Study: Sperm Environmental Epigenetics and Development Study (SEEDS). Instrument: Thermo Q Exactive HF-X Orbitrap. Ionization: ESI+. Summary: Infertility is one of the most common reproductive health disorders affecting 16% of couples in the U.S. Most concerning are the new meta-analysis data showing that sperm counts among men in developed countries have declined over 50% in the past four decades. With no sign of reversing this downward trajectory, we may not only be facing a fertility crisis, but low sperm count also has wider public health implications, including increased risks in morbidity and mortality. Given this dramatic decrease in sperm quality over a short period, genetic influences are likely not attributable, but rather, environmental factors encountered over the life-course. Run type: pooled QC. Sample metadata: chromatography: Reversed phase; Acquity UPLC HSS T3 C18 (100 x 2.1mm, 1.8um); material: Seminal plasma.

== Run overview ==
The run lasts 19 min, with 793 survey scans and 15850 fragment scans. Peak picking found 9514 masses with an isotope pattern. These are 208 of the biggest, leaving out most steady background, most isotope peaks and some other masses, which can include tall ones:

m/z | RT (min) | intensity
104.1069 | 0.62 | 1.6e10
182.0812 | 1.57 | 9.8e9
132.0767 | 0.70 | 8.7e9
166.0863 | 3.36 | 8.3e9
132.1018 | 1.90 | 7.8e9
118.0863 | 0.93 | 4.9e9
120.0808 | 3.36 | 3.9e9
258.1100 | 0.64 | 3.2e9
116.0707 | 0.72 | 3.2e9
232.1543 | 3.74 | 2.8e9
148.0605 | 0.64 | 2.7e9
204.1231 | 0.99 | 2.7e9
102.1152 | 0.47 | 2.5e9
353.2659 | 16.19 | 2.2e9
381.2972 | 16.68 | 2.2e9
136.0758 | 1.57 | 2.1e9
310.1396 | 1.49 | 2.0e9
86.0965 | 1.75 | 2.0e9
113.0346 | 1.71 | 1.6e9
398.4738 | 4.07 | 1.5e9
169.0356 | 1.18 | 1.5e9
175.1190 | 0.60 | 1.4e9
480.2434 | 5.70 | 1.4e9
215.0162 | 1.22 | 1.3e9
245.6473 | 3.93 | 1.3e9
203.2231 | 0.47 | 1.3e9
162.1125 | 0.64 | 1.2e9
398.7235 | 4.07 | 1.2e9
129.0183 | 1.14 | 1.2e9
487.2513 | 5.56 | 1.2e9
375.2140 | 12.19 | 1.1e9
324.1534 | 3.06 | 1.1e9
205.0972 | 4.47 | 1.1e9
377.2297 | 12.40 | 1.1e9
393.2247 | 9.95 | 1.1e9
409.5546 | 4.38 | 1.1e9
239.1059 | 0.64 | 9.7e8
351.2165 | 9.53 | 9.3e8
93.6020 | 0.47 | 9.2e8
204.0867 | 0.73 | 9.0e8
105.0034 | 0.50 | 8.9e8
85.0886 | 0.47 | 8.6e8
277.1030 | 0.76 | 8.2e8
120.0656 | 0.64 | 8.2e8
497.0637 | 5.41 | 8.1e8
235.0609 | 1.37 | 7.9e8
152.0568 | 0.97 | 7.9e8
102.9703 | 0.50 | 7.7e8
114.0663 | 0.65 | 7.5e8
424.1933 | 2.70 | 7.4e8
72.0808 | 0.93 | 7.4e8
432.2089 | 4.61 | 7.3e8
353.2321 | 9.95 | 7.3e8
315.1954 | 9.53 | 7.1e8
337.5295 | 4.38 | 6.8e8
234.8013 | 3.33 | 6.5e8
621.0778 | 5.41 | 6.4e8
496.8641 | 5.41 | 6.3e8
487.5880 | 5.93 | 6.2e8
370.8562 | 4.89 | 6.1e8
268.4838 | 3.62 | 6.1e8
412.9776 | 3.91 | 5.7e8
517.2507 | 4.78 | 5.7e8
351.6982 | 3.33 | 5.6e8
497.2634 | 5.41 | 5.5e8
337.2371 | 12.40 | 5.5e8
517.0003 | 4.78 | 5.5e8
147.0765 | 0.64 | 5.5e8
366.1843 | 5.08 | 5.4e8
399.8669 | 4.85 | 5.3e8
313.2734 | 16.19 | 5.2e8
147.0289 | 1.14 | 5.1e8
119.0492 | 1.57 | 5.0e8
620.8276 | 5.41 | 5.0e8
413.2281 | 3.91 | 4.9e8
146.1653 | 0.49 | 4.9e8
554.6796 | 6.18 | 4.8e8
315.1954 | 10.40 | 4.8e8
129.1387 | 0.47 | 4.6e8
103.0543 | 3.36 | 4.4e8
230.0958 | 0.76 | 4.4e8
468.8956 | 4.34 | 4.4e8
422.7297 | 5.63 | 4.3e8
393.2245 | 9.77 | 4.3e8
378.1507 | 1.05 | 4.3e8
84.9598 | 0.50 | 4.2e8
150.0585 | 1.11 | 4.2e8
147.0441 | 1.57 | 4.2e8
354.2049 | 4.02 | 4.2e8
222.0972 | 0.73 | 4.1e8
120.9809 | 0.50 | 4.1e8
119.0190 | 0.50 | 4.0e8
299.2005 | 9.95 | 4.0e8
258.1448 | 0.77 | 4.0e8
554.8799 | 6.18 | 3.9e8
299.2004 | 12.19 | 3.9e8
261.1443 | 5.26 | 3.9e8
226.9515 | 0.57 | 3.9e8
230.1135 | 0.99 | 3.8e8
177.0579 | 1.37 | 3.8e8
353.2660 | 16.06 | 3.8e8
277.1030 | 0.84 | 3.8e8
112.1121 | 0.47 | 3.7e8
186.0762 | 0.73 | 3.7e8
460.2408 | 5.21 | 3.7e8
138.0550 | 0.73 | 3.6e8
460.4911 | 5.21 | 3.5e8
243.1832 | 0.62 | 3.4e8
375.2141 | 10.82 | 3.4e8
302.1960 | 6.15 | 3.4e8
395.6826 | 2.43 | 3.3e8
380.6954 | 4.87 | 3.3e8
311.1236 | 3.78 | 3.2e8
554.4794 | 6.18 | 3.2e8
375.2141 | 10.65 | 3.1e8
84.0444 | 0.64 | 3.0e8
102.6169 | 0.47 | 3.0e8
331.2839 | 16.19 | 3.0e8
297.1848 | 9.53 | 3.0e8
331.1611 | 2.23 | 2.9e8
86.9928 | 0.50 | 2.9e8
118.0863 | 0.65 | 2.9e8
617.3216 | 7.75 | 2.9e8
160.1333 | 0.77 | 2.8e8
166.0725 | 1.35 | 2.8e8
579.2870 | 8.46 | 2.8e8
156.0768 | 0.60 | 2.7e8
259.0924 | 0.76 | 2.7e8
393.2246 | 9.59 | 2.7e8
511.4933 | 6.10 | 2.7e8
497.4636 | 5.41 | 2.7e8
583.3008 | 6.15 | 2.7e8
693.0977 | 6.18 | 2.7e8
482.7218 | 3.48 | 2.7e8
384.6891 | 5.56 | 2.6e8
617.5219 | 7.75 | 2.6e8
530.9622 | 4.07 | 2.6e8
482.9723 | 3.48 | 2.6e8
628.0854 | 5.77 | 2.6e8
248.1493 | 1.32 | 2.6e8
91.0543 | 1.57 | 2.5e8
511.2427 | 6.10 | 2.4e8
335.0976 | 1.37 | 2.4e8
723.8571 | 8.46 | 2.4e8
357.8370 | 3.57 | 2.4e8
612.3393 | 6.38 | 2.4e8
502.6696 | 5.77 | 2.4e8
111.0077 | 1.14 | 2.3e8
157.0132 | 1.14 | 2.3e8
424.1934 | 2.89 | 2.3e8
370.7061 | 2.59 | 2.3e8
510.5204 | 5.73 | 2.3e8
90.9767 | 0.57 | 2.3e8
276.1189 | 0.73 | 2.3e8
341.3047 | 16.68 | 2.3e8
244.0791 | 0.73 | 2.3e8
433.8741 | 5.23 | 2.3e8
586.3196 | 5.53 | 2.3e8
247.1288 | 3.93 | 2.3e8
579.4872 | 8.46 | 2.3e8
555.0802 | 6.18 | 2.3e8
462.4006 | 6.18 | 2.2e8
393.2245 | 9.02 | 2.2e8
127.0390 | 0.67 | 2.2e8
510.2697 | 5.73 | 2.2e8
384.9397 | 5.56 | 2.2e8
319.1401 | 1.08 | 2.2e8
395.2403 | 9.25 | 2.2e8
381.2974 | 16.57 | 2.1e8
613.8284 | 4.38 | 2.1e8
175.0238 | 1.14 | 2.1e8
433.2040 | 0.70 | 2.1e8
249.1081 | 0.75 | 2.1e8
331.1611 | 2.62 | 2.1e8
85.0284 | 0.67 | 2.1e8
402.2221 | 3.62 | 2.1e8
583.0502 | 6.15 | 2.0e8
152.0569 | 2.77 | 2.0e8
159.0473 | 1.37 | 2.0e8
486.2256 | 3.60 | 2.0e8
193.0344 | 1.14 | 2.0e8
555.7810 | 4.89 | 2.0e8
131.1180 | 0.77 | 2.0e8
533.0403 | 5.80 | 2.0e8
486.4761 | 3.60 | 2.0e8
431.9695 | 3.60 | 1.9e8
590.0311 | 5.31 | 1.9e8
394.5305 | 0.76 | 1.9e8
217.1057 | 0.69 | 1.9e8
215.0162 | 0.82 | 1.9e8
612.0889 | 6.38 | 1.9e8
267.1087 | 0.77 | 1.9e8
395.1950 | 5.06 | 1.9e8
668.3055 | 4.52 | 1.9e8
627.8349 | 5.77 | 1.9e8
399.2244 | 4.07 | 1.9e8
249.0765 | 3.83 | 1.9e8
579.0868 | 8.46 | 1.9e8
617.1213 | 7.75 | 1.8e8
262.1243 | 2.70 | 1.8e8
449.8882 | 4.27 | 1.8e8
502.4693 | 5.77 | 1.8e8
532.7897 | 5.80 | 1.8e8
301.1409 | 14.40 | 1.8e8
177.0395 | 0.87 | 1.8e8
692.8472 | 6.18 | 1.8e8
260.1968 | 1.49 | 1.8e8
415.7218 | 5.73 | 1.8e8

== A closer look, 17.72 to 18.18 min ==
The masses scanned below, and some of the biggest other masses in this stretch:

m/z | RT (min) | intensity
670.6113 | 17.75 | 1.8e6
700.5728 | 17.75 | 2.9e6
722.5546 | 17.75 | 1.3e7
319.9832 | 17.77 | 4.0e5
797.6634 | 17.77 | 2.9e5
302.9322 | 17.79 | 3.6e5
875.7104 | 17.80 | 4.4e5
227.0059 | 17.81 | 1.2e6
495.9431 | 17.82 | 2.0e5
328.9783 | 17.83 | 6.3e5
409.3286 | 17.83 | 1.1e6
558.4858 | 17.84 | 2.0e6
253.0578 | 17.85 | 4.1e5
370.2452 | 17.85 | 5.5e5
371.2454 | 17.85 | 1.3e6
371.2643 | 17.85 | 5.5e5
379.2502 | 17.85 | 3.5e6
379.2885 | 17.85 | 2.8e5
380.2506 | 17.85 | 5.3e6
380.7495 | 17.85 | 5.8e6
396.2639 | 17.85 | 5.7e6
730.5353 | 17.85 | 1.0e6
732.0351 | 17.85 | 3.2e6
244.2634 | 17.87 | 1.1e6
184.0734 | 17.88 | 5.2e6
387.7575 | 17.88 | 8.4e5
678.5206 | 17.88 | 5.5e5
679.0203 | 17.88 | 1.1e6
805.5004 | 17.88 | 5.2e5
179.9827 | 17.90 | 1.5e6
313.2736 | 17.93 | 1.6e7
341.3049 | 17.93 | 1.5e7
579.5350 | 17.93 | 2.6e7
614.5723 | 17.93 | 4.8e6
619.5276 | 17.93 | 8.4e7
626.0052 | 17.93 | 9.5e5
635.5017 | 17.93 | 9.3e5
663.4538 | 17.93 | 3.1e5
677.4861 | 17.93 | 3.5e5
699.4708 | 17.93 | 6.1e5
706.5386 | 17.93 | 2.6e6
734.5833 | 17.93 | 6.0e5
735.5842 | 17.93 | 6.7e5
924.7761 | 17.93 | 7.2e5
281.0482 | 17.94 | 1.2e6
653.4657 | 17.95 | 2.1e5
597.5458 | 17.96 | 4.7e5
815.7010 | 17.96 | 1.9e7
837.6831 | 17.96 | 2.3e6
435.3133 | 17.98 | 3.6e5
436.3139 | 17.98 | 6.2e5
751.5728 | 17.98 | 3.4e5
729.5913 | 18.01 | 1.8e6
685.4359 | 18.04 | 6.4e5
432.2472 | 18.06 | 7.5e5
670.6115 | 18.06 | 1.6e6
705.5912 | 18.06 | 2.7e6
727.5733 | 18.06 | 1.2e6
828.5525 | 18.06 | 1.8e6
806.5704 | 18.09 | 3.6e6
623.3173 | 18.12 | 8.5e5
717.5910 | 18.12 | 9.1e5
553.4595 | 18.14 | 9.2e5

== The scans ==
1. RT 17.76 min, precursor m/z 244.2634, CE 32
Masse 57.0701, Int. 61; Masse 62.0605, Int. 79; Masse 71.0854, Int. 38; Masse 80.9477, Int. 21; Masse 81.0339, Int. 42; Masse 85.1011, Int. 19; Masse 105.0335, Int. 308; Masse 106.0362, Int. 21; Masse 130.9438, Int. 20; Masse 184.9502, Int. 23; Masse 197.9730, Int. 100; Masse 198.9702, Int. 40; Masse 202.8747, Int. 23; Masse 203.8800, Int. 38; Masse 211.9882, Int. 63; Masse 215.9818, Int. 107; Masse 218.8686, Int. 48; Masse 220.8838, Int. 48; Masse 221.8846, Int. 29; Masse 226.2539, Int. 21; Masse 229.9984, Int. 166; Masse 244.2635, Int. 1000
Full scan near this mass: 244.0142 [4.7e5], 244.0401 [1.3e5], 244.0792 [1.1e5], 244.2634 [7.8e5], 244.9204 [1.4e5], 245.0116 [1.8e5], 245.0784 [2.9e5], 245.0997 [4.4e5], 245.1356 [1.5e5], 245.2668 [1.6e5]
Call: C15H34NO+; most likely C15H33NO as [M+H]+. No structure assigned. The spectrum may be mixed.

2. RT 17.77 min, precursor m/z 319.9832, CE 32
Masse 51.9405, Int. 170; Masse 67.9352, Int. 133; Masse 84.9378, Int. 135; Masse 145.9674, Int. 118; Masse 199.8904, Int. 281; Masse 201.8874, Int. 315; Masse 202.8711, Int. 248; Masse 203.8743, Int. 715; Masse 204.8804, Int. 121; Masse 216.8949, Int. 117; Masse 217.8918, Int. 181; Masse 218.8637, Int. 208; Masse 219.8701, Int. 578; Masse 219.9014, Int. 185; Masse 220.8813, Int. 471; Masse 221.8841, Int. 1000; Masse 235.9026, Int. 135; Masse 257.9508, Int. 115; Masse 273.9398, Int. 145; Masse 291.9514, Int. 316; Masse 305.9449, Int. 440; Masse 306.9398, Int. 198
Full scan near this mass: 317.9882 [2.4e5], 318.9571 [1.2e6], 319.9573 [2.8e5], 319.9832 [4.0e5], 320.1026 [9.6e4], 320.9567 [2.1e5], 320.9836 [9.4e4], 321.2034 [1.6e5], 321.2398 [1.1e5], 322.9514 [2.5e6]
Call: Likely inorganic or metal-containing ion. Confidence 0.80.

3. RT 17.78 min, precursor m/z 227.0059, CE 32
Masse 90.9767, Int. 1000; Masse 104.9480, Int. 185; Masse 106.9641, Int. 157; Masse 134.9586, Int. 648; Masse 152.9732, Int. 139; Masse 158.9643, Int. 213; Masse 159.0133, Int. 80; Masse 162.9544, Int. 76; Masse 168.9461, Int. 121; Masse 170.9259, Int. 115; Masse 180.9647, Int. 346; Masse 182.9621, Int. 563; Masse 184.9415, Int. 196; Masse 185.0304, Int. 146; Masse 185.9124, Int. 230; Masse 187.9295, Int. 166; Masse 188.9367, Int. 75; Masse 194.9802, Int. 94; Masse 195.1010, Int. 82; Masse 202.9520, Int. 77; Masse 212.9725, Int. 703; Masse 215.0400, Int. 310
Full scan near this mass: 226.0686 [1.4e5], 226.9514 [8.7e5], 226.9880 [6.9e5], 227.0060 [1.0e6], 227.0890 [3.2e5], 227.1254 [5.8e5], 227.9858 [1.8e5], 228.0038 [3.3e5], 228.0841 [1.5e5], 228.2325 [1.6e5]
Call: Likely inorganic or metal-containing ion. Confidence 0.80. The spectrum may be mixed.

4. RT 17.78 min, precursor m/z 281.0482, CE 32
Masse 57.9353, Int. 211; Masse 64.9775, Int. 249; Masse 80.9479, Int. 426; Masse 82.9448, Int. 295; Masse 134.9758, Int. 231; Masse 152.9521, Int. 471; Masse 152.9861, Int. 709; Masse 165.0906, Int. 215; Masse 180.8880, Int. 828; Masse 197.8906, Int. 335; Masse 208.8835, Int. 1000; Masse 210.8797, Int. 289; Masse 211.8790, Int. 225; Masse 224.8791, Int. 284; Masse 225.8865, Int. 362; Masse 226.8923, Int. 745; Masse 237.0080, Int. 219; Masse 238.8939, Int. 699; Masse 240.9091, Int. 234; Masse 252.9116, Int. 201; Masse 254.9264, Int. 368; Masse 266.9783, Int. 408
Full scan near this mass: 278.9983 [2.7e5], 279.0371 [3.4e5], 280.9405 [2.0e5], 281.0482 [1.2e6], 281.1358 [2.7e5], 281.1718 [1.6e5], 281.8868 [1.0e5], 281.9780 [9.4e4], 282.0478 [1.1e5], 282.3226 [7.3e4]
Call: Likely inorganic or metal-containing ion. Confidence 0.80.

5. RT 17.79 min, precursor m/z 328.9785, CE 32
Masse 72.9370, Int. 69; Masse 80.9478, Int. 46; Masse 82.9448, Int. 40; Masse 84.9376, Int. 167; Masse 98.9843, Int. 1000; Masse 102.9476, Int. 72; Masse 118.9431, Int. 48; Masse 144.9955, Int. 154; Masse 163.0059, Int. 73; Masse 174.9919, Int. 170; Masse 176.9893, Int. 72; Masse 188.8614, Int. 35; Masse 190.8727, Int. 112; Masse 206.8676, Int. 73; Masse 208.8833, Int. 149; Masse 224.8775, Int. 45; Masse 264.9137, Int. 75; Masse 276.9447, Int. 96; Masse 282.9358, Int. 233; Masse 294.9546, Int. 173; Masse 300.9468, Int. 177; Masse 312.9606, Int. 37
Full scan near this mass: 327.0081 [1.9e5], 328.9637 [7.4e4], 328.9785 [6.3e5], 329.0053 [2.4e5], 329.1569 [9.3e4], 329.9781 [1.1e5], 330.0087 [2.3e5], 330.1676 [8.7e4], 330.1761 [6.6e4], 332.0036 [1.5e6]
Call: Likely inorganic or metal-containing ion. Confidence 0.80.

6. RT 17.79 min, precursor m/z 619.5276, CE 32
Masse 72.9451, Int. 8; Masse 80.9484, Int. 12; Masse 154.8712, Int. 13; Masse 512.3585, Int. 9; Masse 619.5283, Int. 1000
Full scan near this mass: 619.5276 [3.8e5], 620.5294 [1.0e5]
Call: Likely inorganic or metal-containing ion. Confidence 0.65.

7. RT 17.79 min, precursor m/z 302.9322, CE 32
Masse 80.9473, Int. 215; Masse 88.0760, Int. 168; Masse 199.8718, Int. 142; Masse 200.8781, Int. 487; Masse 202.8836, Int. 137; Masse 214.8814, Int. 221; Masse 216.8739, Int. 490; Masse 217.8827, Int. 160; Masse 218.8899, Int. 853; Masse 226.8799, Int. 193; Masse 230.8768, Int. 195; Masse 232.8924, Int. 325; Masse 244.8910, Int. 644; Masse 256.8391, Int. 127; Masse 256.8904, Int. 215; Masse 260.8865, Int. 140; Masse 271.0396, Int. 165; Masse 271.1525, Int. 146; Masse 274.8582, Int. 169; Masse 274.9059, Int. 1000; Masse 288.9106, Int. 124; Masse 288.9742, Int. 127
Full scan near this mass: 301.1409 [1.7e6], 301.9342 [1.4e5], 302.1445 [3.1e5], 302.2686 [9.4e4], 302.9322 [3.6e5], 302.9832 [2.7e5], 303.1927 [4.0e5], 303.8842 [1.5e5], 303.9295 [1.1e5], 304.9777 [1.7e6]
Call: Likely inorganic or metal-containing ion. Confidence 0.80. The spectrum may be mixed.

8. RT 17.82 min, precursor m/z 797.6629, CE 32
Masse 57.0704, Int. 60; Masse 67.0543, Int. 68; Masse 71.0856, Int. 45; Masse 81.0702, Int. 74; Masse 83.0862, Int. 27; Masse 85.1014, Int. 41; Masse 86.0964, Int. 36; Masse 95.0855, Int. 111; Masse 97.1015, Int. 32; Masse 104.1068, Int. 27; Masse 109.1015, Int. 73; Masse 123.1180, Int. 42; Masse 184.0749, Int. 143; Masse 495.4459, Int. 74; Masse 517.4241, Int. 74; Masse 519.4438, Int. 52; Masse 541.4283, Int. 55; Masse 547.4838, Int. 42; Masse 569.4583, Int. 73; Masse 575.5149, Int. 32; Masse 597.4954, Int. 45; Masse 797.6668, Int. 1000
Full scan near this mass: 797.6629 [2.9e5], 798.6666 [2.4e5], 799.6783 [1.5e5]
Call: Low-mass fragments fit 109.1015 C8H13+, 104.1068 C5H14NO+, 97.1015 C7H13+, 95.0855 C7H11+, 86.0964 C5H12N+, 85.1014 C6H13+, 83.0862 C6H11+, 81.0702 C6H9+, 71.0856 C5H11+, 67.0543 C5H7+, 57.0704 C4H9+.

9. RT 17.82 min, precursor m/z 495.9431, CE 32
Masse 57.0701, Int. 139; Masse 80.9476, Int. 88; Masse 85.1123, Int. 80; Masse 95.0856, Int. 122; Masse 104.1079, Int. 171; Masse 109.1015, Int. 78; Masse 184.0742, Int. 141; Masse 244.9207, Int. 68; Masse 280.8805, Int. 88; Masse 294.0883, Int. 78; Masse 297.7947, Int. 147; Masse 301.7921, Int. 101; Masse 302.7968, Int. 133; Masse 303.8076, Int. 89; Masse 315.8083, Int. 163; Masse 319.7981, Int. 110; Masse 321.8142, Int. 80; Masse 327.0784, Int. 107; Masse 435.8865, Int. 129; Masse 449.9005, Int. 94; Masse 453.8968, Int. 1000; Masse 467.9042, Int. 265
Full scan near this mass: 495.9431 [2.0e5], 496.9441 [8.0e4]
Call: Likely inorganic or metal-containing ion. A better scan would help confirm this. Confidence 0.78.

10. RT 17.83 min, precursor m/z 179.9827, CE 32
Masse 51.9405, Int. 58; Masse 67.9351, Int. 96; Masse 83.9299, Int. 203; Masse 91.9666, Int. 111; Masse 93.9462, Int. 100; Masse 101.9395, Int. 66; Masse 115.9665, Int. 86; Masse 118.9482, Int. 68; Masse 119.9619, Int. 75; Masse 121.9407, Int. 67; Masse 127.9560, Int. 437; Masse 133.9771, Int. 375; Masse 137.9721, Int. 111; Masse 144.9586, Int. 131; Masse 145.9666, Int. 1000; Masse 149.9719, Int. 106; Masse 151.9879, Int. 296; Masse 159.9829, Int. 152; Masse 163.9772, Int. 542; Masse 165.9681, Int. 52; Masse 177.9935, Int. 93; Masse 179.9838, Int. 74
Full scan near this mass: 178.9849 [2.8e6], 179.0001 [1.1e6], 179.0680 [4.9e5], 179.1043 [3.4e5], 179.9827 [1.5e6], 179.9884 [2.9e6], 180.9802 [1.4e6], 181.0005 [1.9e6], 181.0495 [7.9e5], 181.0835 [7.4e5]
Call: Likely inorganic or metal-containing ion. Confidence 0.80. The spectrum may be mixed.

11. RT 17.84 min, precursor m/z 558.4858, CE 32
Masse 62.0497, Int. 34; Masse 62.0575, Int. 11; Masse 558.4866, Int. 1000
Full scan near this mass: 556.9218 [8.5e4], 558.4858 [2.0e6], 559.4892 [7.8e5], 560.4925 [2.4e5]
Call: Composition C34H65NNaO3+; not identified further. Another ion of the same compound would help confirm this.

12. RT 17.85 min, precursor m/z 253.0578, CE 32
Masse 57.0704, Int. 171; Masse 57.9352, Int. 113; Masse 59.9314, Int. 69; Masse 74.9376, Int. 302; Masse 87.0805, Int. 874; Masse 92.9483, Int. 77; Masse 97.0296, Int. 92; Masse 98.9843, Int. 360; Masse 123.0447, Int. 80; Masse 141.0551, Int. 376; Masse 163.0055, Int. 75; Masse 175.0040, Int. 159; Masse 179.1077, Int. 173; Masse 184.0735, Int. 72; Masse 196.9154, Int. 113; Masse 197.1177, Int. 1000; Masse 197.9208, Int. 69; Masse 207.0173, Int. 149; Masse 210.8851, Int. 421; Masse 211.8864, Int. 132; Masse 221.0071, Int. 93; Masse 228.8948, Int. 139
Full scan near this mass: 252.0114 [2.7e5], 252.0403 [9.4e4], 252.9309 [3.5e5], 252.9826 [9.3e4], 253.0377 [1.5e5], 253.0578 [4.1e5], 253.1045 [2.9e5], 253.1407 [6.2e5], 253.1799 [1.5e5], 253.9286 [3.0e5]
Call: Low-mass fragments fit 141.0551 C7H9O3+, 123.0447 C7H7O2+, 87.0805 C5H11O+, 57.0704 C4H9+. The spectrum may be mixed.

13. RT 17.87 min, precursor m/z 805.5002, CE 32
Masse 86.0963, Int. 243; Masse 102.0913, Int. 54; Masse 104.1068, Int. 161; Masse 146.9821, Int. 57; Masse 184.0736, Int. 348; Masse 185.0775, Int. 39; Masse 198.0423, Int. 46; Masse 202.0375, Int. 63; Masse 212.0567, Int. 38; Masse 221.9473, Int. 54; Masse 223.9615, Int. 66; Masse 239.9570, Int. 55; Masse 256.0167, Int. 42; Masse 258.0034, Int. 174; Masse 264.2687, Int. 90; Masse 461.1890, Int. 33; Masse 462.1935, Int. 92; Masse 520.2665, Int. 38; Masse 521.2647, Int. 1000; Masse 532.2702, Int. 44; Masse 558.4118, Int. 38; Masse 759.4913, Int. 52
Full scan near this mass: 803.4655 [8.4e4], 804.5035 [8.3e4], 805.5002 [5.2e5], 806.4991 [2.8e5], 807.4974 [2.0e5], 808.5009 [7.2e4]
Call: Low-mass fragments fit 104.1068 C5H14NO+, 102.0913 C5H12NO+, 86.0963 C5H12N+.

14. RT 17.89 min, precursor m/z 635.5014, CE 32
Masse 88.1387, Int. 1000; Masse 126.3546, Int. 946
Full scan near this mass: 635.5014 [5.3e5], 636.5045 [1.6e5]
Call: Composition C37H72KO5+; not identified further. Another ion of the same compound would help confirm this.

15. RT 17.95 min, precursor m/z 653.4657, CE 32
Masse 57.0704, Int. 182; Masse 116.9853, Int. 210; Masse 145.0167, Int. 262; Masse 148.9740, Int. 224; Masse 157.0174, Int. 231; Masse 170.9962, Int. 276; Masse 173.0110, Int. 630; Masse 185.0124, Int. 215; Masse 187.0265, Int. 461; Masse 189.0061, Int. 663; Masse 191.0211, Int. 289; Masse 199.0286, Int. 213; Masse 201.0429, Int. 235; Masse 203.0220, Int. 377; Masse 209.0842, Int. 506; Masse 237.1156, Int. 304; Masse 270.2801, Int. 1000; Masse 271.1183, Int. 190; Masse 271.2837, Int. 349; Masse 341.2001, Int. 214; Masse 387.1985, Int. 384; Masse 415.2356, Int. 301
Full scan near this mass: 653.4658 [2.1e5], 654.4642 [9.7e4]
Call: Low-mass fragments fit 57.0704 C4H9+.

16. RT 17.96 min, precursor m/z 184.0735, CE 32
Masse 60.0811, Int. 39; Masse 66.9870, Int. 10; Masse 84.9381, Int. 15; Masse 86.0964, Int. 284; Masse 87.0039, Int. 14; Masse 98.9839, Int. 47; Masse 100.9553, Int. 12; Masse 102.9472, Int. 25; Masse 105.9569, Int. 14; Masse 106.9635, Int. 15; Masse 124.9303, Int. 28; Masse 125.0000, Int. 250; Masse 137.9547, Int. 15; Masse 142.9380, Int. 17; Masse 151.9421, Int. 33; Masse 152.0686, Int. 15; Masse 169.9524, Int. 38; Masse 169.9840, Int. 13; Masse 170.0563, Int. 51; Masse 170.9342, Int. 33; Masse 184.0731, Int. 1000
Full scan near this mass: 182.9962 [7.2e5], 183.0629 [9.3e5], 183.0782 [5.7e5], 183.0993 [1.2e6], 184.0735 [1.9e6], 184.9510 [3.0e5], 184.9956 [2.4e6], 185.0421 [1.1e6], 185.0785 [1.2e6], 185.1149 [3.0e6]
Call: Neutral losses: C3H9N to 125.0000, H3PO4 to 86.0964. Low-mass fragments fit 170.0563 C6H8N3O3+, 86.0964 C5H12N+, 60.0811 C3H10N+.

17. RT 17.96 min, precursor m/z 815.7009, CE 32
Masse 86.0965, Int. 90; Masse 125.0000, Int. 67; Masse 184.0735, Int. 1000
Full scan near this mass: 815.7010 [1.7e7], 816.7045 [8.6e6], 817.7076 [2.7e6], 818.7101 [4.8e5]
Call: Lipid: SM 42:1;O2 (C47H95N2O6P, [M+H]+).
Fragment ions: 184.0735 C5H15NO4P+; 125.0000 C2H6O4P+; 86.0965 C5H12N+

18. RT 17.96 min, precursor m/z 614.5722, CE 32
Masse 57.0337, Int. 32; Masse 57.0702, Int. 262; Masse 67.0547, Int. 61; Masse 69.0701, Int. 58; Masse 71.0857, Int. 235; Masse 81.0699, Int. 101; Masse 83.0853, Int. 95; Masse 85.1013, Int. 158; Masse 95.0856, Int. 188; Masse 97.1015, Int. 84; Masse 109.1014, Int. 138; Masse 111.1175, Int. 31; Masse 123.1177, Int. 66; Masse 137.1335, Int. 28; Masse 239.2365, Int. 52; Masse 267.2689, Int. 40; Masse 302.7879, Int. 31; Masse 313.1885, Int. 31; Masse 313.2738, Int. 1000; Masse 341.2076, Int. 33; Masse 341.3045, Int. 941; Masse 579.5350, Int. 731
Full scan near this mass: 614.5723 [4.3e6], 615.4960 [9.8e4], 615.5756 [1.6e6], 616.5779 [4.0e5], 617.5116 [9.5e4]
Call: Comes out with scan 14, and together they fit one molecule, C37H72O5, as [M+K]+ there and [M+NH4]+ here. Lipid: DG 16:0_18:0 (C37H72O5, [M+NH4]+).
Fragment ions: 579.5350 C37H71O4+ (H2O + NH3 lost); 341.3045 C21H41O3+; 313.2738 C19H37O3+; 239.2365 C16H31O+; 123.1177 C9H15+; 109.1014 C8H13+; 97.1015 C7H13+; 95.0856 C7H11+; 85.1013 C6H13+; 83.0853 C6H11+; 81.0699 C6H9+; 71.0857 C5H11+; 69.0701 C5H9+; 67.0547 C5H7+; 57.0702 C4H9+

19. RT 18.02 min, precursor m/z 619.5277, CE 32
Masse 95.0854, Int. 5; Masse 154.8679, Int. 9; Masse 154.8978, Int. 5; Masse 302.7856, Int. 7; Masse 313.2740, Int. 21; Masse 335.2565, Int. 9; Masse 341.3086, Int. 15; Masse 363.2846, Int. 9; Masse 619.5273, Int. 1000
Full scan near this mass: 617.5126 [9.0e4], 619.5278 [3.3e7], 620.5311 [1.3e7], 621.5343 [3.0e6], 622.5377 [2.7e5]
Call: Comes out with scan 18, and the two masses fit one molecule, C37H72O5, as [M+NH4]+ there and [M+Na]+ here. That would make the ion C37H72NaO5+.

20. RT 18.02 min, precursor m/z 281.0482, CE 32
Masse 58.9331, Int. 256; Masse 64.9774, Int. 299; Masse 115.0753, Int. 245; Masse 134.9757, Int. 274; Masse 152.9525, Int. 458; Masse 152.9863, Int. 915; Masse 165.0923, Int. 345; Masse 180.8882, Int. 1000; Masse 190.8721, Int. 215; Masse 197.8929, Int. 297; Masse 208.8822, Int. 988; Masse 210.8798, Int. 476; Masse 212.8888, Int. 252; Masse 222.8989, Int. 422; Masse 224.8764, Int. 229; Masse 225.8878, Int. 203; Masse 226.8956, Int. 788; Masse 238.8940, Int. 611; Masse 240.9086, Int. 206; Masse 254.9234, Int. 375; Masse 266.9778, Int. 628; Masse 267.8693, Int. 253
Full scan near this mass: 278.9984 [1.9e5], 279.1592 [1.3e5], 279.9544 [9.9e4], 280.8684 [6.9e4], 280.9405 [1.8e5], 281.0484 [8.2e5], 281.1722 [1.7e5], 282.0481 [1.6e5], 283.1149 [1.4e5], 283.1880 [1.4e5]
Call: Likely inorganic or metal-containing ion. Confidence 0.80.

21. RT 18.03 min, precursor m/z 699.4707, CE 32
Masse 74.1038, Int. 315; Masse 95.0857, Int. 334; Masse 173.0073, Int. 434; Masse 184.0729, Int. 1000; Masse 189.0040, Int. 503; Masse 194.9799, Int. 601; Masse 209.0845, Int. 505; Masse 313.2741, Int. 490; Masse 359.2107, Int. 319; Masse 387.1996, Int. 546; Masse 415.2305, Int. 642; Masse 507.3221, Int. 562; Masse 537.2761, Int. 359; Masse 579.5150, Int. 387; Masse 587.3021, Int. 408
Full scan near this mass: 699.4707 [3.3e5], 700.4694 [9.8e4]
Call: Tentative composition C37H68N2O8P+.
Fragment ions: 507.3221 C29H48O5P+; 359.2107 C17H32N2O4P+; 313.2741 C19H37O3+; 194.9799 C3H4N2O6P+; 184.0729 C5H15NO4P+; 95.0857 C7H11+

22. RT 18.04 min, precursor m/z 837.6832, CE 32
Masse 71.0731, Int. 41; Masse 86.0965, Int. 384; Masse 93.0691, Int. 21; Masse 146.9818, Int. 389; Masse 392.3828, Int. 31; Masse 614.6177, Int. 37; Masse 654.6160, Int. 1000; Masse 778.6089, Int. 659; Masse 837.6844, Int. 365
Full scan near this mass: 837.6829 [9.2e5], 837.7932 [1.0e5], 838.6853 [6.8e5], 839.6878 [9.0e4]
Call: Elutes with scan 17, and the two masses fit one molecule, C47H95N2O6P, as [M+H]+ there and [M+Na]+ here. Probably SM 42:1;O2, C47H95N2O6P, as [M+Na]+. Confidence 0.84.
Fragment ions: 837.6844 C47H95N2NaO6P+ precursor; 778.6089 C44H86NNaO6P+ (C3H9N lost); 654.6160 C42H81NNaO2+; 146.9818 C2H5NaO4P+; 86.0965 C5H12N+

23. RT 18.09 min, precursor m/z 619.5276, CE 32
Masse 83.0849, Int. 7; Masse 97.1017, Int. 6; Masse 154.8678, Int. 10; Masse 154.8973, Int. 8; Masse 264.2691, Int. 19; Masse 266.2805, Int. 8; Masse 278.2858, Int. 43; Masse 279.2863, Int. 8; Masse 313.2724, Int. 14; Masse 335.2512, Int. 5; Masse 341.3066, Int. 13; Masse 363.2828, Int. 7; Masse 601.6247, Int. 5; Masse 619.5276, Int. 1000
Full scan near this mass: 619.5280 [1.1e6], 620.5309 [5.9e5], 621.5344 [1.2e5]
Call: Elutes with scan 18, and together they fit one molecule, C37H72O5, as [M+NH4]+ there and [M+Na]+ here. So this ion is probably C37H72NaO5+.

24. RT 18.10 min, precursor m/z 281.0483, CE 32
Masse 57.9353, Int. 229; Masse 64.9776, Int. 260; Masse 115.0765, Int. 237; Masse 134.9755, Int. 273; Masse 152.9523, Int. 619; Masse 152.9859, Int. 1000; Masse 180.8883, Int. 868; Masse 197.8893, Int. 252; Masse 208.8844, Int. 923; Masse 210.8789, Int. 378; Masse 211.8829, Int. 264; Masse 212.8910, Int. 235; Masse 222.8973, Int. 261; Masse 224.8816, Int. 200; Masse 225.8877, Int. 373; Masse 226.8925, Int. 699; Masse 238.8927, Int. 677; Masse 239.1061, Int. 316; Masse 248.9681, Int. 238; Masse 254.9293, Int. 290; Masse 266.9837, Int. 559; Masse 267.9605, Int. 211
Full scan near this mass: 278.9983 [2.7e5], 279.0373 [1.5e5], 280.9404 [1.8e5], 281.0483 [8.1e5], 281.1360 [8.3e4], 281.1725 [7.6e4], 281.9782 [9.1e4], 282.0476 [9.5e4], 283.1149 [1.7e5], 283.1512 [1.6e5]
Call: Likely inorganic or metal-containing ion. Confidence 0.80.

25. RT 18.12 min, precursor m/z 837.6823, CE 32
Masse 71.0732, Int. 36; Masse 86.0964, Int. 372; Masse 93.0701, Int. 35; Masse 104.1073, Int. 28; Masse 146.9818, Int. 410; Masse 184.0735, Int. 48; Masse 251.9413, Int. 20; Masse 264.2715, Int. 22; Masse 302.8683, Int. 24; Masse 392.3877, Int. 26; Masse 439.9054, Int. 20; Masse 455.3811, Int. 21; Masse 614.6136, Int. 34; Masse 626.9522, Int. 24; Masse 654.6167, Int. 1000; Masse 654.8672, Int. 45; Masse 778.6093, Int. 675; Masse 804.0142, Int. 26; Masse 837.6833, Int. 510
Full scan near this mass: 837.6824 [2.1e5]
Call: Appears at about the same time as scan 17, and the two masses fit one molecule, C47H95N2O6P, as [M+H]+ there and [M+Na]+ here. Probably SM 42:1;O2, C47H95N2O6P, as [M+Na]+. Confidence 0.84.
Fragment ions: 837.6833 C47H95N2NaO6P+ precursor; 778.6093 C44H86NNaO6P+ (C3H9N lost); 146.9818 C2H5NaO4P+; 86.0964 C5H12N+

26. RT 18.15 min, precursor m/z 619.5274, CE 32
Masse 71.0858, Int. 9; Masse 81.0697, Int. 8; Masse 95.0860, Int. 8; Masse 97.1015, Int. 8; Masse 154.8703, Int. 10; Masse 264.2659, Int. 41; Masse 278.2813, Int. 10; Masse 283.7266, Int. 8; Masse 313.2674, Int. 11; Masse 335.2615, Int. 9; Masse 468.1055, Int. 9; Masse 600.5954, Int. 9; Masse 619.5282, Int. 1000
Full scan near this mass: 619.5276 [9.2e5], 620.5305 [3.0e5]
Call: Elutes with scan 18, and together they fit one molecule, C37H72O5, as [M+NH4]+ there and [M+Na]+ here. That would make the ion C37H72NaO5+.

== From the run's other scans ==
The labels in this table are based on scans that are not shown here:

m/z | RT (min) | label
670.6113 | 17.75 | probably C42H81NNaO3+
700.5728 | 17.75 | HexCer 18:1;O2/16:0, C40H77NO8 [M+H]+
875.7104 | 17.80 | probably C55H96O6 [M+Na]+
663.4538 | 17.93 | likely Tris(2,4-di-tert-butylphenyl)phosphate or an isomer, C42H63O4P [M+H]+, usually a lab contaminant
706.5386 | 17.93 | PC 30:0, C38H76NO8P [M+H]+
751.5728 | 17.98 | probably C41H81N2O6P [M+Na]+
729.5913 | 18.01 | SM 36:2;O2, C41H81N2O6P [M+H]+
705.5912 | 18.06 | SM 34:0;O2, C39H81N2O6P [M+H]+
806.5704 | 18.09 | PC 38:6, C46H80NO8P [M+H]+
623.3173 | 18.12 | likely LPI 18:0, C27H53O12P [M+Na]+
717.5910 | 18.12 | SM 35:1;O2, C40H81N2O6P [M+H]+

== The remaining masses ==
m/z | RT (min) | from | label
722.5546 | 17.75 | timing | probably [M+Na]+ of the molecule that gives 700.5728 (HexCer 18:1;O2/16:0)
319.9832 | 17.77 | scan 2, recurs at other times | probably an inorganic or metal-containing ion (perhaps background, or a peak's tail)
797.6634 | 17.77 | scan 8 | not assigned
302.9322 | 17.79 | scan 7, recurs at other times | probably an inorganic or metal-containing ion (perhaps background, or a peak's tail)
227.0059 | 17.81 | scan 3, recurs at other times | probably an inorganic or metal-containing ion (perhaps background, or a peak's tail)
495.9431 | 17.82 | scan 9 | probably an inorganic or metal-containing ion
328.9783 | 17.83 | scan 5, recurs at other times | probably an inorganic or metal-containing ion (perhaps background, or a peak's tail)
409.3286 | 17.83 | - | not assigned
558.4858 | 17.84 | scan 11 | probably C34H65NNaO3+
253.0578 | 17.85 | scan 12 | not assigned
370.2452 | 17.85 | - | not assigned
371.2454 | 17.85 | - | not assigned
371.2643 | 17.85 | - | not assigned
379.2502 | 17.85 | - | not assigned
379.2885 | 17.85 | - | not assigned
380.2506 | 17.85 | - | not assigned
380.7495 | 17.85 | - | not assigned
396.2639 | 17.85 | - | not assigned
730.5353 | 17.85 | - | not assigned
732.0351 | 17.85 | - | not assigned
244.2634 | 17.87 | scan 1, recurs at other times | probably C15H33NO [M+H]+ (the spectrum may be mixed) (perhaps background, or a peak's tail)
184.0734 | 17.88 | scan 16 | not assigned
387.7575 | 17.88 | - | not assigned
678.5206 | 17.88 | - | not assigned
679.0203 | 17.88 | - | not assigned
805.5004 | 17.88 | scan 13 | not assigned
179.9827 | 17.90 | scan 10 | probably an inorganic or metal-containing ion
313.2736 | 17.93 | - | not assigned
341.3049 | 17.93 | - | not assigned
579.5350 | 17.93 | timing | probably [M+H-H2O]+ of the molecule that gives 614.5723 (DG 16:0_18:0)
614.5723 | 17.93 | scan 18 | DG 16:0_18:0, C37H72O5 [M+NH4]+
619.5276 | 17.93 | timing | probably [M+Na]+ of the molecule that gives 614.5723 (DG 16:0_18:0)
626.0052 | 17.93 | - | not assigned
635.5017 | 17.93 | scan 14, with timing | probably [M+K]+ of the molecule that gives 614.5723 (DG 16:0_18:0)
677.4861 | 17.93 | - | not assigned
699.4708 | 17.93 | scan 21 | tentatively C37H68N2O8P+
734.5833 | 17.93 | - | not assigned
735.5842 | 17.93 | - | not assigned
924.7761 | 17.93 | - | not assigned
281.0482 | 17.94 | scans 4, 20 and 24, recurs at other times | probably an inorganic or metal-containing ion (perhaps background, or a peak's tail)
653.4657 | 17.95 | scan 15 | not assigned
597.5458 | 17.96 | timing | probably [M+H]+ of the molecule that gives 614.5723 (DG 16:0_18:0)
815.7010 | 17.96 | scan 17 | SM 42:1;O2, C47H95N2O6P [M+H]+
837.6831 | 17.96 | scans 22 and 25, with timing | probably [M+Na]+ of the molecule that gives 815.7010 (SM 42:1;O2)
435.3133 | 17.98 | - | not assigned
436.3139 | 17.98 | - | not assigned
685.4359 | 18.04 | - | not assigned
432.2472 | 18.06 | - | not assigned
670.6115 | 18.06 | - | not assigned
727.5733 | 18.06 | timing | probably [M+Na]+ of the molecule that gives 705.5912 (SM 34:0;O2)
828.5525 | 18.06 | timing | probably [M+Na]+ of the molecule that gives 806.5704 (PC 38:6)
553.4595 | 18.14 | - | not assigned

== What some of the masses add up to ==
- At 17.75 min, 2 masses probably come from one molecule, HexCer 18:1;O2/16:0 (C40H77NO8): 700.5728 [M+H]+ and 722.5546 [M+Na]+.
- At 17.93 min, 5 masses probably come from one molecule, DG 16:0_18:0 (C37H72O5): 614.5723 [M+NH4]+, 597.5458 [M+H]+, 619.5276 [M+Na]+, 635.5017 [M+K]+ and 579.5350 [M+H-H2O]+.
- At 17.96 min, 2 masses probably come from one molecule, SM 42:1;O2 (C47H95N2O6P): 815.7010 [M+H]+ and 837.6831 [M+Na]+.
- At 18.06 min, 2 masses probably come from one molecule, SM 34:0;O2 (C39H81N2O6P): 705.5912 [M+H]+ and 727.5733 [M+Na]+.
- At 18.09 min, 2 masses probably come from one molecule, PC 38:6 (C46H80NO8P): 806.5704 [M+H]+ and 828.5525 [M+Na]+.